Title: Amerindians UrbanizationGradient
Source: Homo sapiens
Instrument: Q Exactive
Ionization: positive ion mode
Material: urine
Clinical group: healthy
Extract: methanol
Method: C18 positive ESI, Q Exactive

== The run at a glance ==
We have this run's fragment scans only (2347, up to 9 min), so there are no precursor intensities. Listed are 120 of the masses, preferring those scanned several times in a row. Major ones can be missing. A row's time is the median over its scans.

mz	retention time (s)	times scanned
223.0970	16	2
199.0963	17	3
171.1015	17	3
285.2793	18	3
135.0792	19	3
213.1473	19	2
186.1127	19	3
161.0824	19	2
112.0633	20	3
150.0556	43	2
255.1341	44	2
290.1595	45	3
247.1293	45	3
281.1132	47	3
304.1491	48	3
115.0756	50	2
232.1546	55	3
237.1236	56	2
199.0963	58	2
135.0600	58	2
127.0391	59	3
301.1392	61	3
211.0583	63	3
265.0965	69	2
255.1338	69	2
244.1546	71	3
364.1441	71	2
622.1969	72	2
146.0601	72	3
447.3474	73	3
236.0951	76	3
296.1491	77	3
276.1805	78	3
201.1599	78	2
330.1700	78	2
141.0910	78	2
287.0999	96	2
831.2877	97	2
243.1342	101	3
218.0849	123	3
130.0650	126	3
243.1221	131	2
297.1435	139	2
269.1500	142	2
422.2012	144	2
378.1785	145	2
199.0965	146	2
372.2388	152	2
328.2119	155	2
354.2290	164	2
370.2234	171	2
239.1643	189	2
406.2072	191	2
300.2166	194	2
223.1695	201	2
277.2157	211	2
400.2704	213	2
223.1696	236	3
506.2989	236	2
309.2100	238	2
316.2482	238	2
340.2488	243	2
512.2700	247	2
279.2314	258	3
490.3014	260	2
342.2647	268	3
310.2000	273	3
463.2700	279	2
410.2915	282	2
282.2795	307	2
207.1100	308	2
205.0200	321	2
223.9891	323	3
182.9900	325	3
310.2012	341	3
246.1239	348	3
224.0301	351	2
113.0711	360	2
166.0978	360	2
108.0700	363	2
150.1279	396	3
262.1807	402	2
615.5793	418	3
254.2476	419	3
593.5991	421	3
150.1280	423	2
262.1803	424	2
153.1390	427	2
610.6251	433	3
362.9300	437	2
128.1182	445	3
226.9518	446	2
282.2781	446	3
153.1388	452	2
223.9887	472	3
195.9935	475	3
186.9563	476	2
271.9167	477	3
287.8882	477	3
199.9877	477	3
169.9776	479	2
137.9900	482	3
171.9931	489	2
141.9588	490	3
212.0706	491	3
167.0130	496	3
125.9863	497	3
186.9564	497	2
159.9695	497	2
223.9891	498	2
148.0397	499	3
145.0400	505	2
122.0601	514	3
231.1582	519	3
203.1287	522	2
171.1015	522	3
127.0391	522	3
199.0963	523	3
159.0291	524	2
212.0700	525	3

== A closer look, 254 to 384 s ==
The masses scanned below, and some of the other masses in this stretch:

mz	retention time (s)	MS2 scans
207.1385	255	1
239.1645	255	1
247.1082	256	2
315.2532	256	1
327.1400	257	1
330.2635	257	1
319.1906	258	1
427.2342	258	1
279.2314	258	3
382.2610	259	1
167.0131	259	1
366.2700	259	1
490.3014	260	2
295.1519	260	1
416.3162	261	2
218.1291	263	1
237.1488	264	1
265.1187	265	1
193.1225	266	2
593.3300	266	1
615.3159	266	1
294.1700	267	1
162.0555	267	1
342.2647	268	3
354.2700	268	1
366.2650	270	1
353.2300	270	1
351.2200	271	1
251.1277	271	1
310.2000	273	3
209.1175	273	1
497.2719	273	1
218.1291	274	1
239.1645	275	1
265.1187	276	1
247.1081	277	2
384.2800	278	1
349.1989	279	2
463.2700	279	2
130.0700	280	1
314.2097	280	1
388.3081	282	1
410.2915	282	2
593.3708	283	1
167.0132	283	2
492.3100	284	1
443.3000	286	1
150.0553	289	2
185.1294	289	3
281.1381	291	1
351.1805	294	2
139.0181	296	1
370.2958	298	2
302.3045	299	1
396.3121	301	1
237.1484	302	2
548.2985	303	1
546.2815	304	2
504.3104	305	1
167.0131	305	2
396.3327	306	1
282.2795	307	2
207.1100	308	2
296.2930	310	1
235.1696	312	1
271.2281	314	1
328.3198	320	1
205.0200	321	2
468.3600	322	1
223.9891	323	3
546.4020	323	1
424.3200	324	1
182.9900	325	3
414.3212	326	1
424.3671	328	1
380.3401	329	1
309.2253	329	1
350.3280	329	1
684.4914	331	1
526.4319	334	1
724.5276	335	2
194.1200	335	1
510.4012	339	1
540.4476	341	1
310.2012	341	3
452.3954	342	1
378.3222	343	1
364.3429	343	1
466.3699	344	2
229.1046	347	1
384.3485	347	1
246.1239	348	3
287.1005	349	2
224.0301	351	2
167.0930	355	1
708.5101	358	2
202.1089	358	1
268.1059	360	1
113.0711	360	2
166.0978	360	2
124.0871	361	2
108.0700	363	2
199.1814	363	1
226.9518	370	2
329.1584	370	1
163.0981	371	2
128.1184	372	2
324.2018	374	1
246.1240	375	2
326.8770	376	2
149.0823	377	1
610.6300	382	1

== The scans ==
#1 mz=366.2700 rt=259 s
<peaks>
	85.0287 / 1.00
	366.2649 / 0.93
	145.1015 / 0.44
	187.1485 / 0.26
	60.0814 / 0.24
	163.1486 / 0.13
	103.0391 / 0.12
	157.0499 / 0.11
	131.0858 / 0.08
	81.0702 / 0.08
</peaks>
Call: Small ions: 163.1486 C12H19+, 145.1015 C11H13+, 131.0858 C10H11+, 103.0391 C4H7O3+, 85.0287 C4H5O2+, 81.0702 C6H9+, 60.0814 C3H10N+.

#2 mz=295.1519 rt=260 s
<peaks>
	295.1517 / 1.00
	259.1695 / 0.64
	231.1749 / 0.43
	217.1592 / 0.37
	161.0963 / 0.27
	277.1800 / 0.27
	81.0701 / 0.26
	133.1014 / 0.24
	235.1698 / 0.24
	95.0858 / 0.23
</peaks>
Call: Ion formula probably C14H24NaO5+. Another ion of the same compound would help confirm this. Estimated probability 0.81.
Fragment ions: m/z 295.1517 C14H24NaO5+ (precursor) | m/z 161.0963 C11H13O+ | m/z 133.1014 C10H13+ | m/z 95.0858 C7H11+ | m/z 81.0701 C6H9+

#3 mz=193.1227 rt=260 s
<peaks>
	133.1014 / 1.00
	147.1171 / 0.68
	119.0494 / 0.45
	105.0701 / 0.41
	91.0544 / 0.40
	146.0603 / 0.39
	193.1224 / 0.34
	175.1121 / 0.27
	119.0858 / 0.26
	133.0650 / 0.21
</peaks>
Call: Ion formula C12H17O2+; adduct and structure open. Estimated probability 1.00.
Fragment ions: m/z 193.1224 C12H17O2+ (precursor) | m/z 175.1121 C12H15O+ (H2O lost) | m/z 147.1171 C11H15+ (CH2O2 lost) | m/z 133.1014 C10H13+ (C2H4O2 lost) | m/z 133.0650 C9H9O+ (C3H8O lost) | m/z 119.0858 C9H11+ (C3H6O2 lost) | m/z 119.0494 C8H7O+ (C4H10O lost) | m/z 105.0701 C8H9+ (C4H8O2 lost) | m/z 91.0544 C7H7+ (C5H10O2 lost)

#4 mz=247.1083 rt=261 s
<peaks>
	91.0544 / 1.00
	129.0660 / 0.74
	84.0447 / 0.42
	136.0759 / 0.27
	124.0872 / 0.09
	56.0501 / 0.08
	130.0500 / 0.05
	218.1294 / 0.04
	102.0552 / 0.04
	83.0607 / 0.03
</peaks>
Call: Neutral formula C13H14N2O3 ([M+H]+); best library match Antineoplaston A10, SMILES O=C1CCC(NC(=O)Cc2ccccc2)C(=O)N1.
Fragment ions: m/z 136.0759 C8H10NO+ (piece *NC(=O)Cc1ccccc1) | m/z 129.0660 C5H9N2O2+ (piece *NC1CCC(=O)NC1=O) | m/z 91.0544 C7H7+ benzyl/tropylium | m/z 84.0447 C4H6NO+ (C9H9NO2 lost) | m/z 83.0607 C4H7N2+ (C9H8O3 lost) | m/z 56.0501 C3H6N+ (C10H9NO3 lost)

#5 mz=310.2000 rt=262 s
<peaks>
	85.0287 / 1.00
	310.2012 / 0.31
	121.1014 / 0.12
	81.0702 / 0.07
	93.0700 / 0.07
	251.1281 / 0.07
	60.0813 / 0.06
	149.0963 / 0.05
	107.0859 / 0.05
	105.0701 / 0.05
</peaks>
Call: acylcarnitine; CAR 10:3; C17H27NO4; [M+H]+.
Fragment ions: m/z 310.2012 C17H28NO4+ (precursor) | m/z 251.1281 C14H19O4+ (C3H9N lost) | m/z 149.0963 C10H13O+ (C7H15NO3 lost) | m/z 121.1014 C9H13+ (C8H15NO4 lost) | m/z 107.0859 C8H11+ | m/z 105.0701 C8H9+ | m/z 93.0700 C7H9+ | m/z 85.0287 C4H5O2+ | m/z 81.0702 C6H9+ | m/z 60.0813 C3H10N+

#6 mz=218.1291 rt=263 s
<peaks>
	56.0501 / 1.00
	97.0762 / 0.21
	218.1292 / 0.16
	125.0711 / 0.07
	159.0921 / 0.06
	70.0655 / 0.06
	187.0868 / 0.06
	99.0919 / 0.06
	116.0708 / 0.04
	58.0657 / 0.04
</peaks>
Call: [M+H]+, C12H15N3O, c1ccc(-n2c(=O)c(NC)c(C)n2C)cc1, Noramidopyrine [level 2].
Fragment ions: m/z 218.1292 C12H16N3O+ (precursor) | m/z 159.0921 C10H11N2+ (C2H5NO lost) | m/z 97.0762 C5H9N2+ (C7H7NO lost) | m/z 70.0655 C4H8N+ (C8H8N2O lost) | m/z 58.0657 C3H8N+ (C9H8N2O lost) | m/z 56.0501 C3H6N+ (C9H10N2O lost)

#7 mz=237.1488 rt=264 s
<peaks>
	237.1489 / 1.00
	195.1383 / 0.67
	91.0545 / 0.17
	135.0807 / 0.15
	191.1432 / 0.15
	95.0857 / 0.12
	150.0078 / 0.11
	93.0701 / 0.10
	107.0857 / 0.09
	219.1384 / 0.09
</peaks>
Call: Ion formula C14H21O3+; adduct and structure open. Estimated probability 1.00.
Fragment ions: m/z 237.1489 C14H21O3+ (precursor) | m/z 219.1384 C14H19O2+ (H2O lost) | m/z 195.1383 C12H19O2+ (C2H2O lost) | m/z 191.1432 C13H19O+ (CH2O2 lost) | m/z 135.0807 C9H11O+ (C5H10O2 lost) | m/z 107.0857 C8H11+ (C6H10O3 lost) | m/z 95.0857 C7H11+ (C7H10O3 lost) | m/z 93.0701 C7H9+ (C7H12O3 lost) | m/z 91.0545 C7H7+ (C7H14O3 lost)

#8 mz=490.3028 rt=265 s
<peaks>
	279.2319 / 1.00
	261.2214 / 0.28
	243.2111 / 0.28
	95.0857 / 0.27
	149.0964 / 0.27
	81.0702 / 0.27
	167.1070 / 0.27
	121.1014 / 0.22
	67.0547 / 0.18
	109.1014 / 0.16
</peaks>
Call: Likely formula C24H40O9 ([M+NH4]+, ion C24H44NO9+). Estimated probability 0.98.
Fragment ions: m/z 279.2319 C18H31O2+ | m/z 261.2214 C18H29O+ | m/z 243.2111 C18H27+ | m/z 167.1070 C10H15O2+ | m/z 149.0964 C10H13O+ | m/z 121.1014 C9H13+ | m/z 109.1014 C8H13+ | m/z 95.0857 C7H11+ | m/z 81.0702 C6H9+ | m/z 67.0547 C5H7+

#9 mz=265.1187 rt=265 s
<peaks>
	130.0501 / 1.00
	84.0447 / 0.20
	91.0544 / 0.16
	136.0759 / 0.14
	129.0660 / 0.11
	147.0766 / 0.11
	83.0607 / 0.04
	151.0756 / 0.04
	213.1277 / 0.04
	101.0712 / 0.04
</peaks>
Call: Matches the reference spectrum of Phenylacetylglutamine. Formula C13H16N2O4, ion [M+H]+, structure NC(=O)CCC(NC(=O)Cc1ccccc1)C(=O)O.
Fragment ions: m/z 147.0766 C5H11N2O3+ (piece *NC(CCC(N)=O)C(=O)O) | m/z 136.0759 C8H10NO+ (piece *NC(=O)Cc1ccccc1) | m/z 130.0501 C5H8NO3+ (piece *C(CCC(N)=O)C(=O)O) | m/z 129.0660 C5H9N2O2+ (C8H8O2 lost) | m/z 101.0712 C4H9N2O+ (C9H8O3 lost) | m/z 91.0544 C7H7+ benzyl/tropylium | m/z 84.0447 C4H6NO+ (C9H11NO3 lost) | m/z 83.0607 C4H7N2+ (C9H10O4 lost)

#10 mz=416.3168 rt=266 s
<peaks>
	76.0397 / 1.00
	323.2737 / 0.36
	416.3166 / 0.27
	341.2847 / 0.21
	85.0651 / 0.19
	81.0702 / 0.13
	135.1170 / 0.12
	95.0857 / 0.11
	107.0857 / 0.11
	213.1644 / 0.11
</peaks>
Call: Ion formula C26H42NO3+; adduct and structure open. Estimated probability 1.00.
Fragment ions: m/z 416.3166 C26H42NO3+ (precursor) | m/z 341.2847 C24H37O+ (C2H5NO2 lost) | m/z 323.2737 C24H35+ (C2H7NO3 lost) | m/z 213.1644 C16H21+ | m/z 135.1170 C10H15+ | m/z 107.0857 C8H11+ | m/z 95.0857 C7H11+ | m/z 85.0651 C5H9O+ | m/z 81.0702 C6H9+ | m/z 76.0397 C2H6NO2+

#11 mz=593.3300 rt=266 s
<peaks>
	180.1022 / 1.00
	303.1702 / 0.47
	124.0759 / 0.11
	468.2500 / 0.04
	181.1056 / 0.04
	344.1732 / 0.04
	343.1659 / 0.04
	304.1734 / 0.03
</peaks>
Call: Likely Urobilinogen, CCC1=C(C)C(Cc2[nH]c(Cc3[nH]c(CC4NC(=O)C(C)=C4CC)c(C)c3CCC(=O)O)c(CCC(=O)O)c2C)NC1=O (C33H44N4O6, [M+H]+). Estimated probability 0.70. Class: Tetrapyrroles and derivatives.
Chance of each structure for C33H44N4O6 [M+H]+: 0.70 Urobilinogen, CCC1=C(C)C(Cc2[nH]c(Cc3[nH]c(CC4NC(=O)C(C)=C4CC)c(C)c3CCC(=O)O)c(CCC(=O)O)c2C)NC1=O | 0.06 CCC1=C(C)C(Cc2[nH]c(Cc3[nH]c(CC4NC(=O)C(CC)=C4C)c(C)c3CCC(=O)O)c(CCC(=O)O)c2C)NC1=O | 0.24 other
Fragment ions: m/z 468.2500 C26H34N3O5+ (C7H11NO lost) | m/z 343.1659 C19H23N2O4+ | m/z 303.1702 C17H23N2O3+ | m/z 180.1022 C10H14NO2+ | m/z 124.0759 C7H10NO+

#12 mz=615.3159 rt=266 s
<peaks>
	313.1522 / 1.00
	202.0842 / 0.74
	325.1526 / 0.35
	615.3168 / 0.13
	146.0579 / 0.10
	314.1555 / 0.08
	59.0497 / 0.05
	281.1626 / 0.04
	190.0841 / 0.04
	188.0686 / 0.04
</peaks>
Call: Likely Urobilinogen, CCC1=C(C)C(Cc2[nH]c(Cc3[nH]c(CC4NC(=O)C(C)=C4CC)c(C)c3CCC(=O)O)c(CCC(=O)O)c2C)NC1=O (C33H44N4O6, [M+Na]+). Estimated probability 0.73.
Chance of each structure for C33H44N4O6 [M+Na]+: 0.73 Urobilinogen, CCC1=C(C)C(Cc2[nH]c(Cc3[nH]c(CC4NC(=O)C(C)=C4CC)c(C)c3CCC(=O)O)c(CCC(=O)O)c2C)NC1=O | 0.08 CCC1=C(C)C(Cc2[nH]c(Cc3[nH]c(CC4NC(=O)C(CC)=C4C)c(C)c3CCC(=O)O)c(CCC(=O)O)c2C)NC1=O | 0.19 other
Fragment ions: m/z 615.3168 C33H44N4NaO6+ (precursor) | m/z 202.0842 C10H13NNaO2+ | m/z 190.0841 C9H13NNaO2+ | m/z 146.0579 C7H9NNaO+ | m/z 59.0497 C3H7O+

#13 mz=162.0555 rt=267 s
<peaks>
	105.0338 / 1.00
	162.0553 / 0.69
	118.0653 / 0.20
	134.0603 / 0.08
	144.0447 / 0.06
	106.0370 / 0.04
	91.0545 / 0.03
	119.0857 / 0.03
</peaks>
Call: Ion formula C9H8NO2+; adduct and structure open. Estimated probability 0.99.
Fragment ions: m/z 162.0553 C9H8NO2+ (precursor) | m/z 144.0447 C9H6NO+ (H2O lost) | m/z 134.0603 C8H8NO+ (CO lost) | m/z 118.0653 C8H8N+ (CO2 lost) | m/z 105.0338 C7H5O+ (C2H3NO lost)

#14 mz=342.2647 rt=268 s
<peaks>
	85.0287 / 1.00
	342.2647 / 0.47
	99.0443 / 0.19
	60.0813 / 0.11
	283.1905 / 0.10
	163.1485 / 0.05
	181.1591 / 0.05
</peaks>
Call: Lipid: CAR 12:1 (C19H35NO4, [M+H]+).
Fragment ions: m/z 342.2647 C19H36NO4+ (precursor) | m/z 283.1905 C16H27O4+ (C3H9N lost) | m/z 181.1591 C12H21O+ (C7H15NO3 lost) | m/z 163.1485 C12H19+ (C7H17NO4 lost) | m/z 99.0443 C5H7O2+ | m/z 85.0287 C4H5O2+ | m/z 60.0813 C3H10N+

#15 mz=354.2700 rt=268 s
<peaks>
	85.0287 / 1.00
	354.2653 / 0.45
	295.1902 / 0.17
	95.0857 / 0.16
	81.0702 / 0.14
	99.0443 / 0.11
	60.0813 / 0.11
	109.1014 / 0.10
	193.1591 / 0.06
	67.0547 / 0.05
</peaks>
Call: Small ions: 109.1014 C8H13+, 99.0443 C5H7O2+, 95.0857 C7H11+, 85.0287 C4H5O2+, 81.0702 C6H9+, 67.0547 C5H7+, 60.0813 C3H10N+.

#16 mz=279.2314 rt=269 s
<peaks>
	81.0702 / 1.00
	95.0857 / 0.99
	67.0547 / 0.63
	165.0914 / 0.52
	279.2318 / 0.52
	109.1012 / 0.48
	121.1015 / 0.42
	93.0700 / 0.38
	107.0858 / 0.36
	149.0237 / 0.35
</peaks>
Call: Ion formula C18H31O2+; adduct and structure open. May be an in-source fragment. Estimated probability 1.00.
Fragment ions: m/z 279.2318 C18H31O2+ (precursor) | m/z 165.0914 C10H13O2+ (C8H18 lost) | m/z 121.1015 C9H13+ (C9H18O2 lost) | m/z 109.1012 C8H13+ (C10H18O2 lost) | m/z 107.0858 C8H11+ (C10H20O2 lost) | m/z 95.0857 C7H11+ (C11H20O2 lost) | m/z 93.0700 C7H9+ (C11H22O2 lost) | m/z 81.0702 C6H9+ (C12H22O2 lost) | m/z 67.0547 C5H7+

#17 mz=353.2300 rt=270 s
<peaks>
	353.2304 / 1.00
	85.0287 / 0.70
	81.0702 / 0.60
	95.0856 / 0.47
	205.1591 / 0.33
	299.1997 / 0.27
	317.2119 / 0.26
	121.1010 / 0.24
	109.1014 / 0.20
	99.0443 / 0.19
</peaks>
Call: Likely formula C18H34O5 ([M+Na]+, ion C18H34NaO5+). This scan alone may not settle the call. Estimated probability 0.71.
Fragment ions: m/z 353.2304 C18H34NaO5+ (precursor) | m/z 121.1010 C9H13+ | m/z 109.1014 C8H13+ | m/z 99.0443 C5H7O2+ | m/z 95.0856 C7H11+ | m/z 85.0287 C4H5O2+ | m/z 81.0702 C6H9+

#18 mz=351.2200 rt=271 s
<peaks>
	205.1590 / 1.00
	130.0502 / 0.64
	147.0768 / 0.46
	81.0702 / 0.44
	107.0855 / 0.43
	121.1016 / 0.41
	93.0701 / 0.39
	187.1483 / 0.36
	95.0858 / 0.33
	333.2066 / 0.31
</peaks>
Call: Small ions: 147.0768 C5H11N2O3+, 130.0502 C5H8NO3+, 121.1016 C9H13+, 107.0855 C8H11+, 95.0858 C7H11+, 93.0701 C7H9+, 81.0702 C6H9+.

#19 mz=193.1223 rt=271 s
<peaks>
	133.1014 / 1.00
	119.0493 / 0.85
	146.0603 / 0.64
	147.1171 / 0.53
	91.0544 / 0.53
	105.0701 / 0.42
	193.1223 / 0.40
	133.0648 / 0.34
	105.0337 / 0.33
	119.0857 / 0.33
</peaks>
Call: Ion formula C12H17O2+; adduct and structure open. May be an in-source fragment. Estimated probability 1.00.
Fragment ions: m/z 193.1223 C12H17O2+ (precursor) | m/z 147.1171 C11H15+ (CH2O2 lost) | m/z 133.1014 C10H13+ (C2H4O2 lost) | m/z 133.0648 C9H9O+ (C3H8O lost) | m/z 119.0857 C9H11+ (C3H6O2 lost) | m/z 119.0493 C8H7O+ (C4H10O lost) | m/z 105.0701 C8H9+ (C4H8O2 lost) | m/z 105.0337 C7H5O+ (C5H12O lost) | m/z 91.0544 C7H7+ (C5H10O2 lost)

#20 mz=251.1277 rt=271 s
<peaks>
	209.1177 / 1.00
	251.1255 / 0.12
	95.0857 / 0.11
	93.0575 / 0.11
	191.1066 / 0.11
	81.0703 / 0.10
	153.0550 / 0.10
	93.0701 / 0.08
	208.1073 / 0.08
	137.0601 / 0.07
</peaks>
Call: Likely formula C14H18O4 ([M+H]+, ion C14H19O4+). Estimated probability 0.82.
Fragment ions: m/z 251.1255 C14H19O4+ (precursor) | m/z 209.1177 C12H17O3+ (C2H2O lost) | m/z 191.1066 C12H15O2+ (C2H4O2 lost) | m/z 153.0550 C8H9O3+ (C6H10O lost) | m/z 137.0601 C8H9O2+ (C6H10O2 lost) | m/z 95.0857 C7H11+ (C7H8O4 lost) | m/z 93.0701 C7H9+ (C7H10O4 lost) | m/z 81.0703 C6H9+ (C8H10O4 lost)

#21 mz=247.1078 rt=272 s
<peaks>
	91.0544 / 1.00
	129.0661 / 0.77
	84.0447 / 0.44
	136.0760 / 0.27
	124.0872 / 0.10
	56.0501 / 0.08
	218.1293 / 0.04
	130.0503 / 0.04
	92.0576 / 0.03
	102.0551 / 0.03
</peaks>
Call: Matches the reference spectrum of Antineoplaston A10. Formula C13H14N2O3, ion [M+H]+, structure O=C1CCC(NC(=O)Cc2ccccc2)C(=O)N1.
Fragment ions: m/z 136.0760 C8H10NO+ (piece *NC(=O)Cc1ccccc1) | m/z 129.0661 C5H9N2O2+ (piece *NC1CCC(=O)NC1=O) | m/z 91.0544 C7H7+ benzyl/tropylium | m/z 84.0447 C4H6NO+ (C9H9NO2 lost) | m/z 56.0501 C3H6N+ (C10H9NO3 lost)

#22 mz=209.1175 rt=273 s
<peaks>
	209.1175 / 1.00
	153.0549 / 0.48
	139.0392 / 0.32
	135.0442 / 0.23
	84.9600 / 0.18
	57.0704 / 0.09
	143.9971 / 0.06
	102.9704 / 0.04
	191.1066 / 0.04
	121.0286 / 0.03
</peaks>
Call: Ion formula C12H17O3+; adduct and structure open. Estimated probability 1.00.
Fragment ions: m/z 209.1175 C12H17O3+ (precursor) | m/z 191.1066 C12H15O2+ (H2O lost) | m/z 153.0549 C8H9O3+ (C4H8 lost) | m/z 139.0392 C7H7O3+ (C5H10 lost) | m/z 135.0442 C8H7O2+ (C4H10O lost) | m/z 121.0286 C7H5O2+ (C5H12O lost) | m/z 57.0704 C4H9+ (C8H8O3 lost)

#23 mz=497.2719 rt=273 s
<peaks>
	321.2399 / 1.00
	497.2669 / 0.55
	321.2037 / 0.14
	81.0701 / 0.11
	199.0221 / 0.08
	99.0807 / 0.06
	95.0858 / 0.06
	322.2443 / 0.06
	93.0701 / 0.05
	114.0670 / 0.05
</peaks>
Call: Mass differences fit C6H8O6 to 321.2399. Small ions: 99.0807 C6H11O+, 95.0858 C7H11+, 93.0701 C7H9+, 81.0701 C6H9+.

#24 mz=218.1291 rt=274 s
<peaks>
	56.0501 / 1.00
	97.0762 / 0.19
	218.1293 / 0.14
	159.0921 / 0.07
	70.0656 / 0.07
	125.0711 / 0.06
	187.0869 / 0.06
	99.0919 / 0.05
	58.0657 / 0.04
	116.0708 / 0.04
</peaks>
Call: [M+H]+, C12H15N3O, CNc1c(C)n(C)n(-c2ccccc2)c1=O, Noramidopyrine [level 2] Regioisomers cannot be ruled out by MS2.
Fragment ions: m/z 218.1293 C12H16N3O+ (precursor) | m/z 159.0921 C10H11N2+ (C2H5NO lost) | m/z 97.0762 C5H9N2+ (C7H7NO lost) | m/z 70.0656 C4H8N+ (C8H8N2O lost) | m/z 58.0657 C3H8N+ (C9H8N2O lost) | m/z 56.0501 C3H6N+ (C9H10N2O lost)

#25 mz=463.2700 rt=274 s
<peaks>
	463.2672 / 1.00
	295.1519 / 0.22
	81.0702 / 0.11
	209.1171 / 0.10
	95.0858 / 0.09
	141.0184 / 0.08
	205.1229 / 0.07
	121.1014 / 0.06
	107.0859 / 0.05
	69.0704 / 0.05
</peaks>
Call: Small ions: 121.1014 C9H13+, 107.0859 C8H11+, 95.0858 C7H11+, 81.0702 C6H9+, 69.0704 C5H9+.

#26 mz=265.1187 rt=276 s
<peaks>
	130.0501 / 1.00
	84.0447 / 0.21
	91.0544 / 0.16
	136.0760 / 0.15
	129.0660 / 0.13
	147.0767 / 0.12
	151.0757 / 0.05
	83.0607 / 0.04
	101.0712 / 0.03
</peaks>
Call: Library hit: Phenylacetylglutamine; C13H16N2O4; [M+H]+; c1ccc(CC(=O)NC(CCC(N)=O)C(=O)O)cc1.
Fragment ions: m/z 147.0767 C5H11N2O3+ (piece *NC(CCC(N)=O)C(=O)O) | m/z 136.0760 C8H10NO+ (piece *NC(=O)Cc1ccccc1) | m/z 130.0501 C5H8NO3+ (piece *C(CCC(N)=O)C(=O)O) | m/z 129.0660 C5H9N2O2+ (C8H8O2 lost) | m/z 101.0712 C4H9N2O+ (C9H8O3 lost) | m/z 91.0544 C7H7+ benzyl/tropylium | m/z 84.0447 C4H6NO+ (C9H11NO3 lost) | m/z 83.0607 C4H7N2+ (C9H10O4 lost)

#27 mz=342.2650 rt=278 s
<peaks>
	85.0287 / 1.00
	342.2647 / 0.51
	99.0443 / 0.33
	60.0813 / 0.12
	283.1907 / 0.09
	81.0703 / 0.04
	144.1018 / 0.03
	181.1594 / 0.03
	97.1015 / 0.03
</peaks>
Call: Fragments are those of a acylcarnitine. Mass fits CAR 12:1, C19H35NO4, as [M+H]+. Double-bond position and branching are not determined.
Fragment ions: m/z 342.2647 C19H36NO4+ (precursor) | m/z 283.1907 C16H27O4+ (C3H9N lost) | m/z 99.0443 C5H7O2+ | m/z 85.0287 C4H5O2+ | m/z 81.0703 C6H9+ | m/z 60.0813 C3H10N+

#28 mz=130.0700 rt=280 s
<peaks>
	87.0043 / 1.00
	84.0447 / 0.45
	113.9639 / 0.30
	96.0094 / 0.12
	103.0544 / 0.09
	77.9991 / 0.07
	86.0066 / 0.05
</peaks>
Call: Unknown.

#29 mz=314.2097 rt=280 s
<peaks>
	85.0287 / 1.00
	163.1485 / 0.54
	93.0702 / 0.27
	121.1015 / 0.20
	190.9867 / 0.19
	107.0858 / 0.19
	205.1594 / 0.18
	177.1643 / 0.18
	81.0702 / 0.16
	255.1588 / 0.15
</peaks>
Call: Small ions: 163.1485 C12H19+, 121.1015 C9H13+, 107.0858 C8H11+, 93.0702 C7H9+, 85.0287 C4H5O2+, 81.0702 C6H9+.

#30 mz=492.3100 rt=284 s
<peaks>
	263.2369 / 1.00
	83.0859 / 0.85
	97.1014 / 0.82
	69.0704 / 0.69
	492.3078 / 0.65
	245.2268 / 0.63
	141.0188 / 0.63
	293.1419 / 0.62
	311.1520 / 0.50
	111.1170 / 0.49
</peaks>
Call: Candidate ion formulas, none certain: C31H42NO4+, score 0.51. If right, neutral C31H41NO4, [M+H]+. If C31H42NO4+: fragments: 263.2369 C18H31O+, 245.2268 C18H29+, 141.0188 C6H5O4+, 111.1170 C8H15+, 97.1014 C7H13+, 83.0859 C6H11+, 69.0704 C5H9+.

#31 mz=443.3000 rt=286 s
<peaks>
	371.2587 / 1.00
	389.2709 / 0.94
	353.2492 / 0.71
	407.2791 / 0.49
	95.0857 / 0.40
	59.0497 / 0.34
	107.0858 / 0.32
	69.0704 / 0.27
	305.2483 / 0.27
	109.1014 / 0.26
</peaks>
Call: Mass differences fit 2 H2O to 407.2791. Candidate ion formulas, none certain: C24H43O7+, score 0.76. If right, neutral C24H42O7, [M+H]+. If C24H43O7+: fragments: 407.2791 C24H39O5+, 389.2709 C24H37O4+, 371.2587 C24H35O3+, 353.2492 C24H33O2+, 305.2483 C20H33O2+, 109.1014 C8H13+, 107.0858 C8H11+, 95.0857 C7H11+, 69.0704 C5H9+, 59.0497 C3H7O+. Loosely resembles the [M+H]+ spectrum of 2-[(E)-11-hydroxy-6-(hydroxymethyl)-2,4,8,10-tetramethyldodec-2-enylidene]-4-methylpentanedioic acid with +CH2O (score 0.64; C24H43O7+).

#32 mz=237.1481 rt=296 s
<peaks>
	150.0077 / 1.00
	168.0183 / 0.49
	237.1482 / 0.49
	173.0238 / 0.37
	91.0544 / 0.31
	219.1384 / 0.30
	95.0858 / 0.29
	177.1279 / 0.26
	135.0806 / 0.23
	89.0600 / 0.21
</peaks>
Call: Ion formula C14H21O3+; adduct and structure open. Estimated probability 1.00.
Fragment ions: m/z 237.1482 C14H21O3+ (precursor) | m/z 219.1384 C14H19O2+ (H2O lost) | m/z 177.1279 C12H17O+ (C2H4O2 lost) | m/z 135.0806 C9H11O+ (C5H10O2 lost) | m/z 95.0858 C7H11+ (C7H10O3 lost) | m/z 91.0544 C7H7+ (C7H14O3 lost)

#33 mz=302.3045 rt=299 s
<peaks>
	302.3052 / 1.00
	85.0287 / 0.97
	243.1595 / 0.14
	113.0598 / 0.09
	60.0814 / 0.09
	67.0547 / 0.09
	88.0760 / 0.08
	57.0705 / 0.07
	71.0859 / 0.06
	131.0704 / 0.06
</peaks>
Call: Likely formula C18H36O2 ([M+NH4]+, ion C18H40NO2+).

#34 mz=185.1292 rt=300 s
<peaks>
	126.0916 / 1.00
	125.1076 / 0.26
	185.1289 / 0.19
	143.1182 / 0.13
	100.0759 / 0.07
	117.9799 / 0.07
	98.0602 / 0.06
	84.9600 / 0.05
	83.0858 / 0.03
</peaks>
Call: Likely formula C9H16N2O2 ([M+H]+, ion C9H17N2O2+). Estimated probability 0.88.
Chance of each structure for C9H16N2O2 [M+H]+: 0.43 N-[3-(2-oxopyrrolidin-1-yl)propyl]acetamide, CC(=O)NCCCN1CCCC1=O | 0.57 other
Fragment ions: m/z 185.1289 C9H17N2O2+ (precursor) | m/z 143.1182 C7H15N2O+ (C2H2O lost) | m/z 126.0916 C7H12NO+ (C2H5NO lost) | m/z 125.1076 C7H13N2+ (C2H4O2 lost) | m/z 100.0759 C5H10NO+ (C4H7NO lost) | m/z 98.0602 C5H8NO+ (C4H9NO lost)

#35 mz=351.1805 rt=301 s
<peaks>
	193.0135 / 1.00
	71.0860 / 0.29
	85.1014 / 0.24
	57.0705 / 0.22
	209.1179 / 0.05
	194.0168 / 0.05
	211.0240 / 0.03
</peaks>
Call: Tentatively 4-decoxycarbonylbenzene-1,3-dicarboxylic acid, CCCCCCCCCCOC(=O)c1ccc(C(=O)O)cc1C(=O)O or a related isomer (C19H26O6, [M+H]+). Estimated probability 0.51. Class: Benzene and substituted derivatives.
Chance of each structure for C19H26O6 [M+H]+: 0.14 4-decoxycarbonylbenzene-1,3-dicarboxylic acid, CCCCCCCCCCOC(=O)c1ccc(C(=O)O)cc1C(=O)O | 0.10 4-(8-methylnonoxycarbonyl)benzene-1,3-dicarboxylic acid, CC(C)CCCCCCCOC(=O)c1ccc(C(=O)O)cc1C(=O)O | 0.09 2-(8-methylnonoxycarbonyl)terephthalic acid, CC(C)CCCCCCCOC(=O)c1cc(C(=O)O)ccc1C(=O)O | 0.04 3-(8-methylnonoxycarbonyl)phthalic acid, CC(C)CCCCCCCOC(=O)c1cccc(C(=O)O)c1C(=O)O | 0.04 2-decoxycarbonylterephthalic acid, CCCCCCCCCCOC(=O)c1cc(C(=O)O)ccc1C(=O)O | 0.59 other
Fragment ions: m/z 209.1179 C12H17O3+ (C7H10O3 lost) | m/z 193.0135 C9H5O5+ (C10H22O lost) | m/z 85.1014 C6H13+ | m/z 71.0860 C5H11+ | m/z 57.0705 C4H9+

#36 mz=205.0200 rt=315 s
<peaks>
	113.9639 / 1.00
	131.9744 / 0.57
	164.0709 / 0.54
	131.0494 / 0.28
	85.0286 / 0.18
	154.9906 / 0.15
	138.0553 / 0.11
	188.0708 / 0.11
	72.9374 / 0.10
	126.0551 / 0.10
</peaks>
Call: Reads as inorganic or metal-containing ion. This scan alone may not settle the call. Estimated probability 0.78.

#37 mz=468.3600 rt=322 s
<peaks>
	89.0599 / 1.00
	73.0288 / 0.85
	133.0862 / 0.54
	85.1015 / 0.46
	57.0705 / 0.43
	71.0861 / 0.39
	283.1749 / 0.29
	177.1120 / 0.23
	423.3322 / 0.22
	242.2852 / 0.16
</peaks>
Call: Small ions: 133.0862 C6H13O3+, 89.0599 C4H9O2+, 85.1015 C6H13+, 73.0288 C3H5O2+, 71.0861 C5H11+, 57.0705 C4H9+.

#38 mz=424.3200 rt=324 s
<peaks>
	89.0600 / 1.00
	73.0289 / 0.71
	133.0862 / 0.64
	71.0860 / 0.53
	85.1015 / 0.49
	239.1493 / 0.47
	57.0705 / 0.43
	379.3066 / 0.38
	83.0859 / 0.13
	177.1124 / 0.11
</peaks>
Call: Small ions: 133.0862 C6H13O3+, 89.0600 C4H9O2+, 85.1015 C6H13+, 83.0859 C6H11+, 73.0289 C3H5O2+, 71.0860 C5H11+, 57.0705 C4H9+.

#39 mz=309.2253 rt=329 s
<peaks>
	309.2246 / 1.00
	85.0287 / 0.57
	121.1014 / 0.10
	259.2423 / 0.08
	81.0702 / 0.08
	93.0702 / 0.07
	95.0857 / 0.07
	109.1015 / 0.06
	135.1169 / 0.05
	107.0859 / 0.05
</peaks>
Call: Small ions: 135.1169 C10H15+, 121.1014 C9H13+, 109.1015 C8H13+, 107.0859 C8H11+, 95.0857 C7H11+, 93.0702 C7H9+, 85.0287 C4H5O2+, 81.0702 C6H9+.

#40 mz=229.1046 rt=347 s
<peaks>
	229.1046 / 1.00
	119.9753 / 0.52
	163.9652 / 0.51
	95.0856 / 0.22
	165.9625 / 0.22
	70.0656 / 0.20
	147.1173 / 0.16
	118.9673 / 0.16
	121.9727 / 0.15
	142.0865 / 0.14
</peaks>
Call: Small ions: 70.0656 C4H8N+.

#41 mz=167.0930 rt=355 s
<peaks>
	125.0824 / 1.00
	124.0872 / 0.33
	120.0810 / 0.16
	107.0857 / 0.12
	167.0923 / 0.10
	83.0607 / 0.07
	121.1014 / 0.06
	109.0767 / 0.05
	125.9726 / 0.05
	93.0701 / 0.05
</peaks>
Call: Ion formula probably C7H11N4O+. Estimated probability 0.82.
Chance of each structure for C7H10N4O [M+H]+: 0.13 CC(=O)Nc1nc(C)nc(C)n1 (in silico) | 0.03 CC(=O)Nc1ncc(C)c(N)n1 (in silico) | 0.84 other
Fragment ions: m/z 167.0923 C7H11N4O+ (precursor) | m/z 125.0824 C5H9N4+ (C2H2O lost) | m/z 124.0872 C6H10N3+ (HNCO lost) | m/z 109.0767 C6H9N2+ (CH2N2O lost) | m/z 83.0607 C4H7N2+ (C3H4N2O lost)

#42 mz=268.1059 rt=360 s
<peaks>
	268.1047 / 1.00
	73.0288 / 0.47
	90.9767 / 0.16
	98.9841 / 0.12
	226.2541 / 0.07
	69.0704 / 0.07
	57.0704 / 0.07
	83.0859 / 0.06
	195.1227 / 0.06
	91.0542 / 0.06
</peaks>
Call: Small ions: 91.0542 C7H7+, 83.0859 C6H11+, 73.0288 C3H5O2+, 69.0704 C5H9+, 57.0704 C4H9+.

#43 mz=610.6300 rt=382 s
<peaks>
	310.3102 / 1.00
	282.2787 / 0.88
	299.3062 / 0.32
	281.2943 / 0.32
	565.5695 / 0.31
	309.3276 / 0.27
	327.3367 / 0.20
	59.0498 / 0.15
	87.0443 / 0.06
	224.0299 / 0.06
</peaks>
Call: Small ions: 87.0443 C4H7O2+, 59.0498 C3H7O+.

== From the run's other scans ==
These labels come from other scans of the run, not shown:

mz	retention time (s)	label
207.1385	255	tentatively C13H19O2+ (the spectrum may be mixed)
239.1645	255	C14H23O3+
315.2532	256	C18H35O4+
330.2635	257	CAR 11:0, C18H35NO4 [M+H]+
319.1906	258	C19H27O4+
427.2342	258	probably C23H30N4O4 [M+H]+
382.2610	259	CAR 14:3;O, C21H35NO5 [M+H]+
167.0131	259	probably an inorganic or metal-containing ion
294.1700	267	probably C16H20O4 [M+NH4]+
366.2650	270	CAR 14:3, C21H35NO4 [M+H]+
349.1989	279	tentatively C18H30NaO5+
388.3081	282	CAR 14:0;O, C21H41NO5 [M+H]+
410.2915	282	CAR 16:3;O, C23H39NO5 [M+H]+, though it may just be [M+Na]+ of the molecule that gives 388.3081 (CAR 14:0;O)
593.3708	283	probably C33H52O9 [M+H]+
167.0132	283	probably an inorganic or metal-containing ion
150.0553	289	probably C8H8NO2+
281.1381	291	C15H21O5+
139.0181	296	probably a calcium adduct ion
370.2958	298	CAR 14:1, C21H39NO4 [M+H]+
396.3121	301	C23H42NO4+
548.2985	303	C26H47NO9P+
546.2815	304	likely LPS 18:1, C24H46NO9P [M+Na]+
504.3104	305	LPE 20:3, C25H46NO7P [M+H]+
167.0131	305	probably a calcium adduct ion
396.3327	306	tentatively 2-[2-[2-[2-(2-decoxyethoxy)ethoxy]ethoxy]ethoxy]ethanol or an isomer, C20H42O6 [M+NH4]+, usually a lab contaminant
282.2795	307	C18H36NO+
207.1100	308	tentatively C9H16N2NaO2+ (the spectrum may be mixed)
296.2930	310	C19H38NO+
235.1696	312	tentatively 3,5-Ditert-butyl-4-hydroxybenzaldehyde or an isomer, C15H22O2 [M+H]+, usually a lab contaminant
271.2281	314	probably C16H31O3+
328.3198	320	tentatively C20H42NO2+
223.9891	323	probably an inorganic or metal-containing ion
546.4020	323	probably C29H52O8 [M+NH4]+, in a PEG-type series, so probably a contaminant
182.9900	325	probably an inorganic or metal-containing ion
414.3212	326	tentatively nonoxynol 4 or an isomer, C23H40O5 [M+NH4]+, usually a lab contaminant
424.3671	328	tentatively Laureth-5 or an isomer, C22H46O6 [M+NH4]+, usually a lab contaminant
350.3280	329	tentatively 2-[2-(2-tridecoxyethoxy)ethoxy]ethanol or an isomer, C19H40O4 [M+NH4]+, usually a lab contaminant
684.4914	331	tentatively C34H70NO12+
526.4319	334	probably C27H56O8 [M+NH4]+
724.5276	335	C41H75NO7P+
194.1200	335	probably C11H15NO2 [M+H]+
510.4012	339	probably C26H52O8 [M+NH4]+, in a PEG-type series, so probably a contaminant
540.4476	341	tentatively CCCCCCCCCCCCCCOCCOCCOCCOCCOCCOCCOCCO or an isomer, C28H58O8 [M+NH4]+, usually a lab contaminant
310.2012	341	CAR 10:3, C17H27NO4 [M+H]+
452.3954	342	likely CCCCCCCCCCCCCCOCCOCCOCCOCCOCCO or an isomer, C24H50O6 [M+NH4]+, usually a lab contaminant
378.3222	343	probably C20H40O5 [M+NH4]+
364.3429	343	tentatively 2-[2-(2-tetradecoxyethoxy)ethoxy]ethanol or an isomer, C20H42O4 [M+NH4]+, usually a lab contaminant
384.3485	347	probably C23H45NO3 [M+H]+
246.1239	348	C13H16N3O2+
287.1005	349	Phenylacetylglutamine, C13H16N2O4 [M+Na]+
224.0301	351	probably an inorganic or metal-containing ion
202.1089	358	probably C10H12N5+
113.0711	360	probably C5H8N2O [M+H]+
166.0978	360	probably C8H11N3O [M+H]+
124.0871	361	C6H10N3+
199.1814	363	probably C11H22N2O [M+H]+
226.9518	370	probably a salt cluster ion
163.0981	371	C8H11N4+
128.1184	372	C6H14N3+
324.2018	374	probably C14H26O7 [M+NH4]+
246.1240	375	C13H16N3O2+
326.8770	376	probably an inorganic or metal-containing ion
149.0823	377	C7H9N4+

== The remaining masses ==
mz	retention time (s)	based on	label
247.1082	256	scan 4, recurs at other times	putatively Antineoplaston A10, C13H14N2O3 [M+H]+ (perhaps background, or a peak's tail)
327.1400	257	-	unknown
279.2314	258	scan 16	C18H31O2+
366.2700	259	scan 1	unknown
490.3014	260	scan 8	probably C24H40O9 [M+NH4]+
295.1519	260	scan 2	tentatively C14H24NaO5+
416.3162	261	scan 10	C26H42NO3+
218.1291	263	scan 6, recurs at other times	putatively Noramidopyrine, C12H15N3O [M+H]+ (perhaps background, or a peak's tail)
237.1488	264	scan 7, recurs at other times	C14H21O3+ (perhaps background, or a peak's tail)
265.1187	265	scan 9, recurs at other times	putatively Phenylacetylglutamine, C13H16N2O4 [M+H]+ (perhaps background, or a peak's tail)
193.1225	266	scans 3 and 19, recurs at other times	C12H17O2+ (perhaps background, or a peak's tail)
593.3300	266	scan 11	likely Urobilinogen, C33H44N4O6 [M+H]+
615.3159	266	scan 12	likely Urobilinogen, C33H44N4O6 [M+Na]+
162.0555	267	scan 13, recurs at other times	C9H8NO2+ (perhaps background, or a peak's tail)
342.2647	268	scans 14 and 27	CAR 12:1, C19H35NO4 [M+H]+
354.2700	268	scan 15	unknown
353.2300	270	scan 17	probably C18H34O5 [M+Na]+
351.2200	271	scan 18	unknown
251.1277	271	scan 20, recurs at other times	probably C14H18O4 [M+H]+ (perhaps background, or a peak's tail)
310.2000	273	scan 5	CAR 10:3, C17H27NO4 [M+H]+
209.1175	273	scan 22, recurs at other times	C12H17O3+ (perhaps background, or a peak's tail)
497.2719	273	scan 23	unknown
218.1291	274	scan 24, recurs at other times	putatively Noramidopyrine, C12H15N3O [M+H]+ (perhaps background, or a peak's tail)
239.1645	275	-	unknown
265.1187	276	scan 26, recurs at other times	putatively Phenylacetylglutamine, C13H16N2O4 [M+H]+ (perhaps background, or a peak's tail)
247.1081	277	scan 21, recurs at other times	putatively Antineoplaston A10, C13H14N2O3 [M+H]+ (perhaps background, or a peak's tail)
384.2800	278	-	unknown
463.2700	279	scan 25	unknown
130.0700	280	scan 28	unknown
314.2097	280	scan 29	unknown
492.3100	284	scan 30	unknown
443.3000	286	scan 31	unknown
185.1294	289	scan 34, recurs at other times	probably C9H16N2O2 [M+H]+ (perhaps background, or a peak's tail)
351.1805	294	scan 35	tentatively 4-decoxycarbonylbenzene-1,3-dicarboxylic acid or an isomer, C19H26O6 [M+H]+
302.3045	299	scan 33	probably C18H36O2 [M+NH4]+
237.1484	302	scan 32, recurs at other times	C14H21O3+ (perhaps background, or a peak's tail)
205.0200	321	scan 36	probably an inorganic or metal-containing ion
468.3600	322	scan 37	unknown
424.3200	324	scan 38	unknown
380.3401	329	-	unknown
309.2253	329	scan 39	unknown
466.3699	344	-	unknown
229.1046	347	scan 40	unknown
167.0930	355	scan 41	tentatively C7H11N4O+
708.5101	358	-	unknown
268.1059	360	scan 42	unknown
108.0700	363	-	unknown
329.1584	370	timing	probably [M+Na]+ of the molecule that gives 324.2018 (C14H26O7)
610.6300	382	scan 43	unknown

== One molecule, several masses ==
- At 374 s, 2 masses probably come from one molecule, C14H26O7: 324.2018 [M+NH4]+ and 329.1584 [M+Na]+.